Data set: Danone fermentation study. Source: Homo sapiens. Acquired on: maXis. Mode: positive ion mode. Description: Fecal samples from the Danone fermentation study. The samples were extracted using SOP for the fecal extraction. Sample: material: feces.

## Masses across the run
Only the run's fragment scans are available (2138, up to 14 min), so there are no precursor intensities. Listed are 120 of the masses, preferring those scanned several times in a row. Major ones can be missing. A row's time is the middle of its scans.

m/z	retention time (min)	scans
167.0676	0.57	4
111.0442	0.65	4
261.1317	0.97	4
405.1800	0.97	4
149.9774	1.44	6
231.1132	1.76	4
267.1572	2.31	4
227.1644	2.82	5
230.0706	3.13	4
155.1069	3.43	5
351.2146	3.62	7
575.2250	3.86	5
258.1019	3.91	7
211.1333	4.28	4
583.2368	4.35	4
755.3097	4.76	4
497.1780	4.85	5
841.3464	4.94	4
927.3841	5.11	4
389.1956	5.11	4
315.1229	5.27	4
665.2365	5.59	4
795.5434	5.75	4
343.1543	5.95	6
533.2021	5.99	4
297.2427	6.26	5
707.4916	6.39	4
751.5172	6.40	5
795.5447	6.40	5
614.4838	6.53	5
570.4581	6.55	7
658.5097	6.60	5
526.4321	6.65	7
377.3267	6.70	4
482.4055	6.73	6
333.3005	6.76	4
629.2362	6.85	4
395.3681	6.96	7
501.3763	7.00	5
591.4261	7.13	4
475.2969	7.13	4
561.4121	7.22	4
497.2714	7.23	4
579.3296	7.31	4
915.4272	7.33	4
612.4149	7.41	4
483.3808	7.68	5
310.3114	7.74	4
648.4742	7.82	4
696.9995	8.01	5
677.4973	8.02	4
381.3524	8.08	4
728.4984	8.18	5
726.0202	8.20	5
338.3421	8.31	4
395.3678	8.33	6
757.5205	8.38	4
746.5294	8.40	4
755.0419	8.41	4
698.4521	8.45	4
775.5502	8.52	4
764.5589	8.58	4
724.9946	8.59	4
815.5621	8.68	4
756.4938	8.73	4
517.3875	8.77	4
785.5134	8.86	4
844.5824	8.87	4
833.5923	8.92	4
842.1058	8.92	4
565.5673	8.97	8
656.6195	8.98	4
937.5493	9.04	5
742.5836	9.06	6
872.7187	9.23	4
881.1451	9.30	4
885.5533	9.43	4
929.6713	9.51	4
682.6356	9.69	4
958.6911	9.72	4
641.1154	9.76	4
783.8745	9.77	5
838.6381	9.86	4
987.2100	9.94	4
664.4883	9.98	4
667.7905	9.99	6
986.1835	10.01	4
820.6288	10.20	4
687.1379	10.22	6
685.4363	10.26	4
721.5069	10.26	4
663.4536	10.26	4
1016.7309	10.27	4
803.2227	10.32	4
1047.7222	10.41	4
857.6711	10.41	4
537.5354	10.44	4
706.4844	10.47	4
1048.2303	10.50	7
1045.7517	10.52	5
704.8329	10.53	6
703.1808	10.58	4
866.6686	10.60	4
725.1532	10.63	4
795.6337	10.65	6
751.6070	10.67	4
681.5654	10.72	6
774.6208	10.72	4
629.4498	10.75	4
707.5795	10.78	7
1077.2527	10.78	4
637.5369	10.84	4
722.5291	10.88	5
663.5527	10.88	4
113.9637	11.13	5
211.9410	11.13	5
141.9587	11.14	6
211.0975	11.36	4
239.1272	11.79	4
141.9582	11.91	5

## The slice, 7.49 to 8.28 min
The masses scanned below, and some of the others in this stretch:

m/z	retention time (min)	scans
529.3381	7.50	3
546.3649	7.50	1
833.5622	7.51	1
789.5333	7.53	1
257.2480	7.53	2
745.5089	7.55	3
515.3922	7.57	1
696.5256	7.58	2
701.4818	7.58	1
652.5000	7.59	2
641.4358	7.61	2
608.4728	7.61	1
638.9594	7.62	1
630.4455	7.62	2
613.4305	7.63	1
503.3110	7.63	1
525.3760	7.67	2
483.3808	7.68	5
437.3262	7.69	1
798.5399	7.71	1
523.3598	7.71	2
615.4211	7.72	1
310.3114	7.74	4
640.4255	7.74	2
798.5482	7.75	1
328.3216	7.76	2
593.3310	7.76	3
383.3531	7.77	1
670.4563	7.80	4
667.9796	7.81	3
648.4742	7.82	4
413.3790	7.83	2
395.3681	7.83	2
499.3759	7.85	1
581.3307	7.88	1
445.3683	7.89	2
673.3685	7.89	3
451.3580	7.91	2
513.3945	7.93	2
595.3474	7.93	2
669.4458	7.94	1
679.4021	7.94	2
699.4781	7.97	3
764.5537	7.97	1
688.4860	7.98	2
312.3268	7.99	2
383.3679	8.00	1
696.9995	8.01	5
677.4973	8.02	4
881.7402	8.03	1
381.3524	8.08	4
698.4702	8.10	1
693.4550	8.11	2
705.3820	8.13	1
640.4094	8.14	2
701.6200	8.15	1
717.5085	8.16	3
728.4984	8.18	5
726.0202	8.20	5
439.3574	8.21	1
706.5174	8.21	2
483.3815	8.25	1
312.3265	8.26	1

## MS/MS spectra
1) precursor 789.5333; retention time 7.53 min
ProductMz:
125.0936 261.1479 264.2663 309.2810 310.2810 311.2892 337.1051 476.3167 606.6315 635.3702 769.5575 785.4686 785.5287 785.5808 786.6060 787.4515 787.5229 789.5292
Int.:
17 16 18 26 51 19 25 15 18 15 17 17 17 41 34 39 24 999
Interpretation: The ion is C40H78NaO13+. This ion alone may not settle the call.

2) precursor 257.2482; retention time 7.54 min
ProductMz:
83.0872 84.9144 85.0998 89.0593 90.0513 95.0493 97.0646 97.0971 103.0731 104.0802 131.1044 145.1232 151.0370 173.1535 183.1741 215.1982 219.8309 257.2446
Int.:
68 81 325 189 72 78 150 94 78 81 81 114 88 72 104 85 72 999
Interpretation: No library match. Formula: undetermined. By mass alone: 89.0593 C4H9O2+.

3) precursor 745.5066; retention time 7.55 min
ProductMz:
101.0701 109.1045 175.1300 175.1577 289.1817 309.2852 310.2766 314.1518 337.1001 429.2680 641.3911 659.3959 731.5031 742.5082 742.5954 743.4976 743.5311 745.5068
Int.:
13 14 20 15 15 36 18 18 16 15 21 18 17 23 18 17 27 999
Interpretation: Tentative composition C38H74NaO12+. A better scan would help confirm this.

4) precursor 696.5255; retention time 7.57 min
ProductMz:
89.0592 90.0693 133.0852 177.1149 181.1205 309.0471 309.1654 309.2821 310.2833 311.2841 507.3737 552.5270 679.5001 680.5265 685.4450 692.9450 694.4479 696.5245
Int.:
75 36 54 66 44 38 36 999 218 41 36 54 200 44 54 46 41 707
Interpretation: The ion is C36H74NO11+. A better scan would help confirm this.

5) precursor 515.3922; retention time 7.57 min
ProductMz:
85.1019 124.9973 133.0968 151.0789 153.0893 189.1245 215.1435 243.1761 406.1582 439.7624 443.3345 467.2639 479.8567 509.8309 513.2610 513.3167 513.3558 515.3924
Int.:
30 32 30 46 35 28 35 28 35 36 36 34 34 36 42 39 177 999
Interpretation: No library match. Formula: undetermined. By mass alone: 133.0968 C5H13N2O2+, 85.1019 C6H13+.

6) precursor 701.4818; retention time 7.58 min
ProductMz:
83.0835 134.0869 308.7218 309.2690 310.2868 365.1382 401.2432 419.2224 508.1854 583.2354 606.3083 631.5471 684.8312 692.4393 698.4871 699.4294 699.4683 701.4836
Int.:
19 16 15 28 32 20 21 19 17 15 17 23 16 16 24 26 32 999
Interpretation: Tentative composition C36H70NaO11+. A better scan would help confirm this.

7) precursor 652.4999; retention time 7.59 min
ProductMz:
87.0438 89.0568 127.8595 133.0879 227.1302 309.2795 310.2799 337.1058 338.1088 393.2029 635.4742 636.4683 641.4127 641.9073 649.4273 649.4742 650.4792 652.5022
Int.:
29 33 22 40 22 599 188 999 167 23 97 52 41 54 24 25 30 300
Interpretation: The ion is C34H70NO10+.

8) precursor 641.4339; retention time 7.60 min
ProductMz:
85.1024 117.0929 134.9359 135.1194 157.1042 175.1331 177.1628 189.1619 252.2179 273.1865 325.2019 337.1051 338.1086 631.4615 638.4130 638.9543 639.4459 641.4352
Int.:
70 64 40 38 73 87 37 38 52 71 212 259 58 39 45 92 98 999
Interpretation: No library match. Formula: undetermined.

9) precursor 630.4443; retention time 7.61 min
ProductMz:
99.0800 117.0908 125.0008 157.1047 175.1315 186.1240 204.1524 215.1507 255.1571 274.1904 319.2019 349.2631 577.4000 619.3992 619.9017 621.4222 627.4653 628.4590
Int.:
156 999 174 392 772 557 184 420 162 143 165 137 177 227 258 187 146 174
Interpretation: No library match. Formula: undetermined.

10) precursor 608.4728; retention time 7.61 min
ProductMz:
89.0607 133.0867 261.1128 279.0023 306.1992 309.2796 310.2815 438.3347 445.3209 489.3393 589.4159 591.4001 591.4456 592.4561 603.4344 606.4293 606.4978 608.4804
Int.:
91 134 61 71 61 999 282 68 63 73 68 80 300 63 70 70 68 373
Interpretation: Tentative composition C32H66NO9+.
Annotated peaks: 261.1128 C15H17O4+; 309.2796 C20H37O2+; 591.4456 C32H63O9+ (loss of NH3)

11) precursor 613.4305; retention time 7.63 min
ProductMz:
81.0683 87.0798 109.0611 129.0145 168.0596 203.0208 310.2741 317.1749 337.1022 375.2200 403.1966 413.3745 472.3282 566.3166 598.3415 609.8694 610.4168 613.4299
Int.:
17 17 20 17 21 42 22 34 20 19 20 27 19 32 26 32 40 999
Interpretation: Tentative composition C32H62NaO9+. This ion alone may not settle the call.

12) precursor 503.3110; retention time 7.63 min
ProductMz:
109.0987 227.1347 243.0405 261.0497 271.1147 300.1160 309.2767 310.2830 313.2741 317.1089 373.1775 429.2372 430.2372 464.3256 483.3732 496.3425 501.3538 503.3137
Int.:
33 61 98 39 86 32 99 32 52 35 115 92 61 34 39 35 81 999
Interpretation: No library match. Formula: undetermined.

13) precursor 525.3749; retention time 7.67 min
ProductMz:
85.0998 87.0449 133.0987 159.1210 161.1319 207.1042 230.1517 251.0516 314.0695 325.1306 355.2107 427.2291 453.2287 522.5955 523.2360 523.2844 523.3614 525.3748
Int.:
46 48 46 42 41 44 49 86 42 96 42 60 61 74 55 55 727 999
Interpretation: Tentative composition C28H54NaO7+. A better scan would help confirm this.

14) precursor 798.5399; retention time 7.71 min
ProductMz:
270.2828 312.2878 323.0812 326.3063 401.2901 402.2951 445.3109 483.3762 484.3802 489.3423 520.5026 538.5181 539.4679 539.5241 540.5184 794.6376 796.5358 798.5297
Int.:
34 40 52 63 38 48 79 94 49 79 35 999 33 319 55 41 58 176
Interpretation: Likely the lipid SHexCer 34:0;O3 (C40H79NO12S, [M+H]+).
Annotated peaks: 326.3063 C20H40NO2+; 484.3802 C28H54NO3S+; 489.3423 C26H49O8+; 538.5181 C34H68NO3+; 540.5184 C34H70NOS+; 798.5297 C40H80NO12S+ precursor

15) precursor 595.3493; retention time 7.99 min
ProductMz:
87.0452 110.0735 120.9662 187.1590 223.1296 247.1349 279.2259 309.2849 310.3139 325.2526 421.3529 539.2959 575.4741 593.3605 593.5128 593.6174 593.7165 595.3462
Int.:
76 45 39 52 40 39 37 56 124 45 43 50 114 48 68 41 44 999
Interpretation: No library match. Formula: undetermined.

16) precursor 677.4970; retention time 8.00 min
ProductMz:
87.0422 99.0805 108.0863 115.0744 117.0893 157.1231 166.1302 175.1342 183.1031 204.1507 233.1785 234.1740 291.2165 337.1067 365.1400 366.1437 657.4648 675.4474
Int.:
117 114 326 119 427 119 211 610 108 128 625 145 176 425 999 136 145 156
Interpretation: Tentative composition C40H69O8+. A better scan would help confirm this.

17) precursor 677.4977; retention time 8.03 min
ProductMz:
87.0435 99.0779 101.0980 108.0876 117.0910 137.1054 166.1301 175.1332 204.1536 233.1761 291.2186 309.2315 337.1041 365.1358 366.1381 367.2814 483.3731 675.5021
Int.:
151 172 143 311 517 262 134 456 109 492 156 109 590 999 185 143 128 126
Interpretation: Tentative composition C40H69O8+. A better scan would help confirm this.

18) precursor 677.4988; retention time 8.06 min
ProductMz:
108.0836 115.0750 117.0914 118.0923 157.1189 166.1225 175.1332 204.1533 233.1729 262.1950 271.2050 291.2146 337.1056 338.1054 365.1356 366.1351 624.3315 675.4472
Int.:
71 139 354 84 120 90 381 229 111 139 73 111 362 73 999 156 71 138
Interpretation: Tentative composition C40H69O8+. A better scan would help confirm this.

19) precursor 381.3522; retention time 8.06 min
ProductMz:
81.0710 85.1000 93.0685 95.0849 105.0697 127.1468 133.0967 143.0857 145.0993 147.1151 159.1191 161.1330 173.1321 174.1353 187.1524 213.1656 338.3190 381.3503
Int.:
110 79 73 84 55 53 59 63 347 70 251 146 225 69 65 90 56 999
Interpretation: Tentative composition C28H45+.

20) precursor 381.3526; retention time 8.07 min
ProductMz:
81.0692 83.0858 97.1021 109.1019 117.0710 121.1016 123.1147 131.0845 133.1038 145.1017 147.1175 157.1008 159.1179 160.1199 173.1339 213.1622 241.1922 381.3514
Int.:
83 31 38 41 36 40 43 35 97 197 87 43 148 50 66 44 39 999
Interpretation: Tentative composition C28H45+. A better scan would help confirm this.

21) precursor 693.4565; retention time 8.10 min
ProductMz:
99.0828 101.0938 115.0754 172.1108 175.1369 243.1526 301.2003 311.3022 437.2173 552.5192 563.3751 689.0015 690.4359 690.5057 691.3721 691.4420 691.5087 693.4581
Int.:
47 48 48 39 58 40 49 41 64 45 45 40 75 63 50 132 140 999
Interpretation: The ion is C37H66NaO10+. A better scan would help confirm this.

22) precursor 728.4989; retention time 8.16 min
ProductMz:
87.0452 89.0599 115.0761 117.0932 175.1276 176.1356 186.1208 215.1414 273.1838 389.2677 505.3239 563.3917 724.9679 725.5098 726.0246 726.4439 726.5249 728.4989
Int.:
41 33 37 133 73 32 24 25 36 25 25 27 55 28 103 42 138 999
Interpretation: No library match. Formula: undetermined. By mass alone: 89.0599 C4H9O2+.

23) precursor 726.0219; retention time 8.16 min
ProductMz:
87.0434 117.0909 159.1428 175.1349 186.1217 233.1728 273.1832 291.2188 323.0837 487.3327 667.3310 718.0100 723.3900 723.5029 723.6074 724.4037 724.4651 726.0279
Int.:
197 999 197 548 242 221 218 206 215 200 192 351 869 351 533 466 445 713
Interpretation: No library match. Formula: undetermined. By mass alone: 117.0909 C6H13O2+, 87.0434 C4H7O2+.

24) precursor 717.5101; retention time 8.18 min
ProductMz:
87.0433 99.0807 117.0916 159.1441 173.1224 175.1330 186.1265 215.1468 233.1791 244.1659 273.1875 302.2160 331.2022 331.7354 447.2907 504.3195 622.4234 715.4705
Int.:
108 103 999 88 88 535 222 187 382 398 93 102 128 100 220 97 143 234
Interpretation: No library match. Formula: undetermined. By mass alone: 117.0916 C6H13O2+, 99.0807 C6H11O+, 87.0433 C4H7O2+.

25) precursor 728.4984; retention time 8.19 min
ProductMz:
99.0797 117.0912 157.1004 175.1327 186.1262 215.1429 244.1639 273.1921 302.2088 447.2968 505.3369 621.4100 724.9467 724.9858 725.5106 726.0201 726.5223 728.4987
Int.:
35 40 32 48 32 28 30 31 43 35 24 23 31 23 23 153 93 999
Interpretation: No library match. Formula: undetermined. By mass alone: 157.1004 C12H13+, 117.0912 C6H13O2+.

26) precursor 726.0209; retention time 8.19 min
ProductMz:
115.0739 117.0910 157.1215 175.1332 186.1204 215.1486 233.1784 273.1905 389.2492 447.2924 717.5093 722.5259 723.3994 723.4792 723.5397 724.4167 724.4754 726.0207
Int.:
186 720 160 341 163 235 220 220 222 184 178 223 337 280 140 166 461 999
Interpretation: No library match. Formula: undetermined. By mass alone: 117.0910 C6H13O2+.

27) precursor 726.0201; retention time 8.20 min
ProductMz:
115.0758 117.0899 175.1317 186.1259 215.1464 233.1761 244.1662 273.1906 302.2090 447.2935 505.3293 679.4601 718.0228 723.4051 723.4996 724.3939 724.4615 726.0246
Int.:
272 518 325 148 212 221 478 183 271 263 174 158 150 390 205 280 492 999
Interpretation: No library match. Formula: undetermined. By mass alone: 115.0758 C6H11O2+.

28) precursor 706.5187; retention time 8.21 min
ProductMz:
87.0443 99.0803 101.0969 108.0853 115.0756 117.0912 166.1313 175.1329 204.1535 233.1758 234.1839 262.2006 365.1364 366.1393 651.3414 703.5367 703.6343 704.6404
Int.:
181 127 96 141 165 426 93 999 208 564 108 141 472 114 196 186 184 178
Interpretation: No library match. Formula: undetermined. By mass alone: 117.0912 C6H13O2+, 115.0756 C6H11O2+, 87.0443 C4H7O2+.

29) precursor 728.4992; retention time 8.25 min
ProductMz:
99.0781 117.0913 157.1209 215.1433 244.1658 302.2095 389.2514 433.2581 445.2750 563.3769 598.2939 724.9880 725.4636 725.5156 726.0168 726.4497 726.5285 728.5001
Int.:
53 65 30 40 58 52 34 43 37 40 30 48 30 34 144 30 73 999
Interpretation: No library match. Formula: undetermined. By mass alone: 117.0913 C6H13O2+.

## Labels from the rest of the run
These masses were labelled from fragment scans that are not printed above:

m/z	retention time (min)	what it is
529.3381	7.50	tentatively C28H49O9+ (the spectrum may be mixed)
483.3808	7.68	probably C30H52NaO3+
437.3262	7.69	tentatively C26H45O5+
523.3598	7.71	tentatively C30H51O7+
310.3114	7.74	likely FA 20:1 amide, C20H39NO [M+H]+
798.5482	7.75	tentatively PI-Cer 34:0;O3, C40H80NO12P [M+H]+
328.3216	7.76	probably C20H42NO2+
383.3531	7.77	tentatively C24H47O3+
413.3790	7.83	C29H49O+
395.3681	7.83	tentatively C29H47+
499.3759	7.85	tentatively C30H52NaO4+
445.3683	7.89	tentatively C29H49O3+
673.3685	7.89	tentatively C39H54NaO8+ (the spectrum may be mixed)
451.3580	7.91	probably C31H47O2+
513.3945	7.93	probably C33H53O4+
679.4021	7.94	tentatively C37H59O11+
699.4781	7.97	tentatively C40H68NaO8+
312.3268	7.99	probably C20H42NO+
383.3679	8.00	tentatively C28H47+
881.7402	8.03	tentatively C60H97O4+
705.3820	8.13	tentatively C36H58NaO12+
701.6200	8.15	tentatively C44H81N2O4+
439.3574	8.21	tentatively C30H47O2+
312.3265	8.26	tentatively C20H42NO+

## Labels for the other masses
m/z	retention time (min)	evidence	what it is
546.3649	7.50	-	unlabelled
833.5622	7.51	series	likely an ethoxylated polymer, in a series 44.026 Da apart in neutral mass
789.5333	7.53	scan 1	probably C40H78NaO13+, in a PEG-type series, so probably a contaminant
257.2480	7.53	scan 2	unlabelled
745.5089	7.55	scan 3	tentatively C38H74NaO12+, in a PEG-type series, so probably a contaminant
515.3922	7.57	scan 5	unlabelled
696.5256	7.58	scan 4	probably C36H74NO11+
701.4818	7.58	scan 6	tentatively C36H70NaO11+, in a PEG-type series, so probably a contaminant
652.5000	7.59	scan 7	probably C34H70NO10+
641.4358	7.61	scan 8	unlabelled
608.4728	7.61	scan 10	tentatively C32H66NO9+
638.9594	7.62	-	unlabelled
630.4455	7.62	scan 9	unlabelled
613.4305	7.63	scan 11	tentatively C32H62NaO9+
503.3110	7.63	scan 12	unlabelled
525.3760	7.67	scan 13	tentatively C28H54NaO7+
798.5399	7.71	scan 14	likely SHexCer 34:0;O3, C40H79NO12S [M+H]+
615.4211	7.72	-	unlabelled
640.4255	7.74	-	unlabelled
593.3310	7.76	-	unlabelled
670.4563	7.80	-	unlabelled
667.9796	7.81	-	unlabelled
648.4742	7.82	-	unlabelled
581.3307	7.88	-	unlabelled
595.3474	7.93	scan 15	unlabelled
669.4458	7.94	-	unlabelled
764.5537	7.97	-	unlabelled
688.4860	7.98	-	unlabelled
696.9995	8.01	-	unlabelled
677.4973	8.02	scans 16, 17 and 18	tentatively C40H69O8+
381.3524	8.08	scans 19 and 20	tentatively C28H45+
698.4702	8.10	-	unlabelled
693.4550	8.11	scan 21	probably C37H66NaO10+
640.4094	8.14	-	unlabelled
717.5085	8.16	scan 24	unlabelled
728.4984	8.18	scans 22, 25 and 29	unlabelled
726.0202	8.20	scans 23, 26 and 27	unlabelled
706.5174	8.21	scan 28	unlabelled
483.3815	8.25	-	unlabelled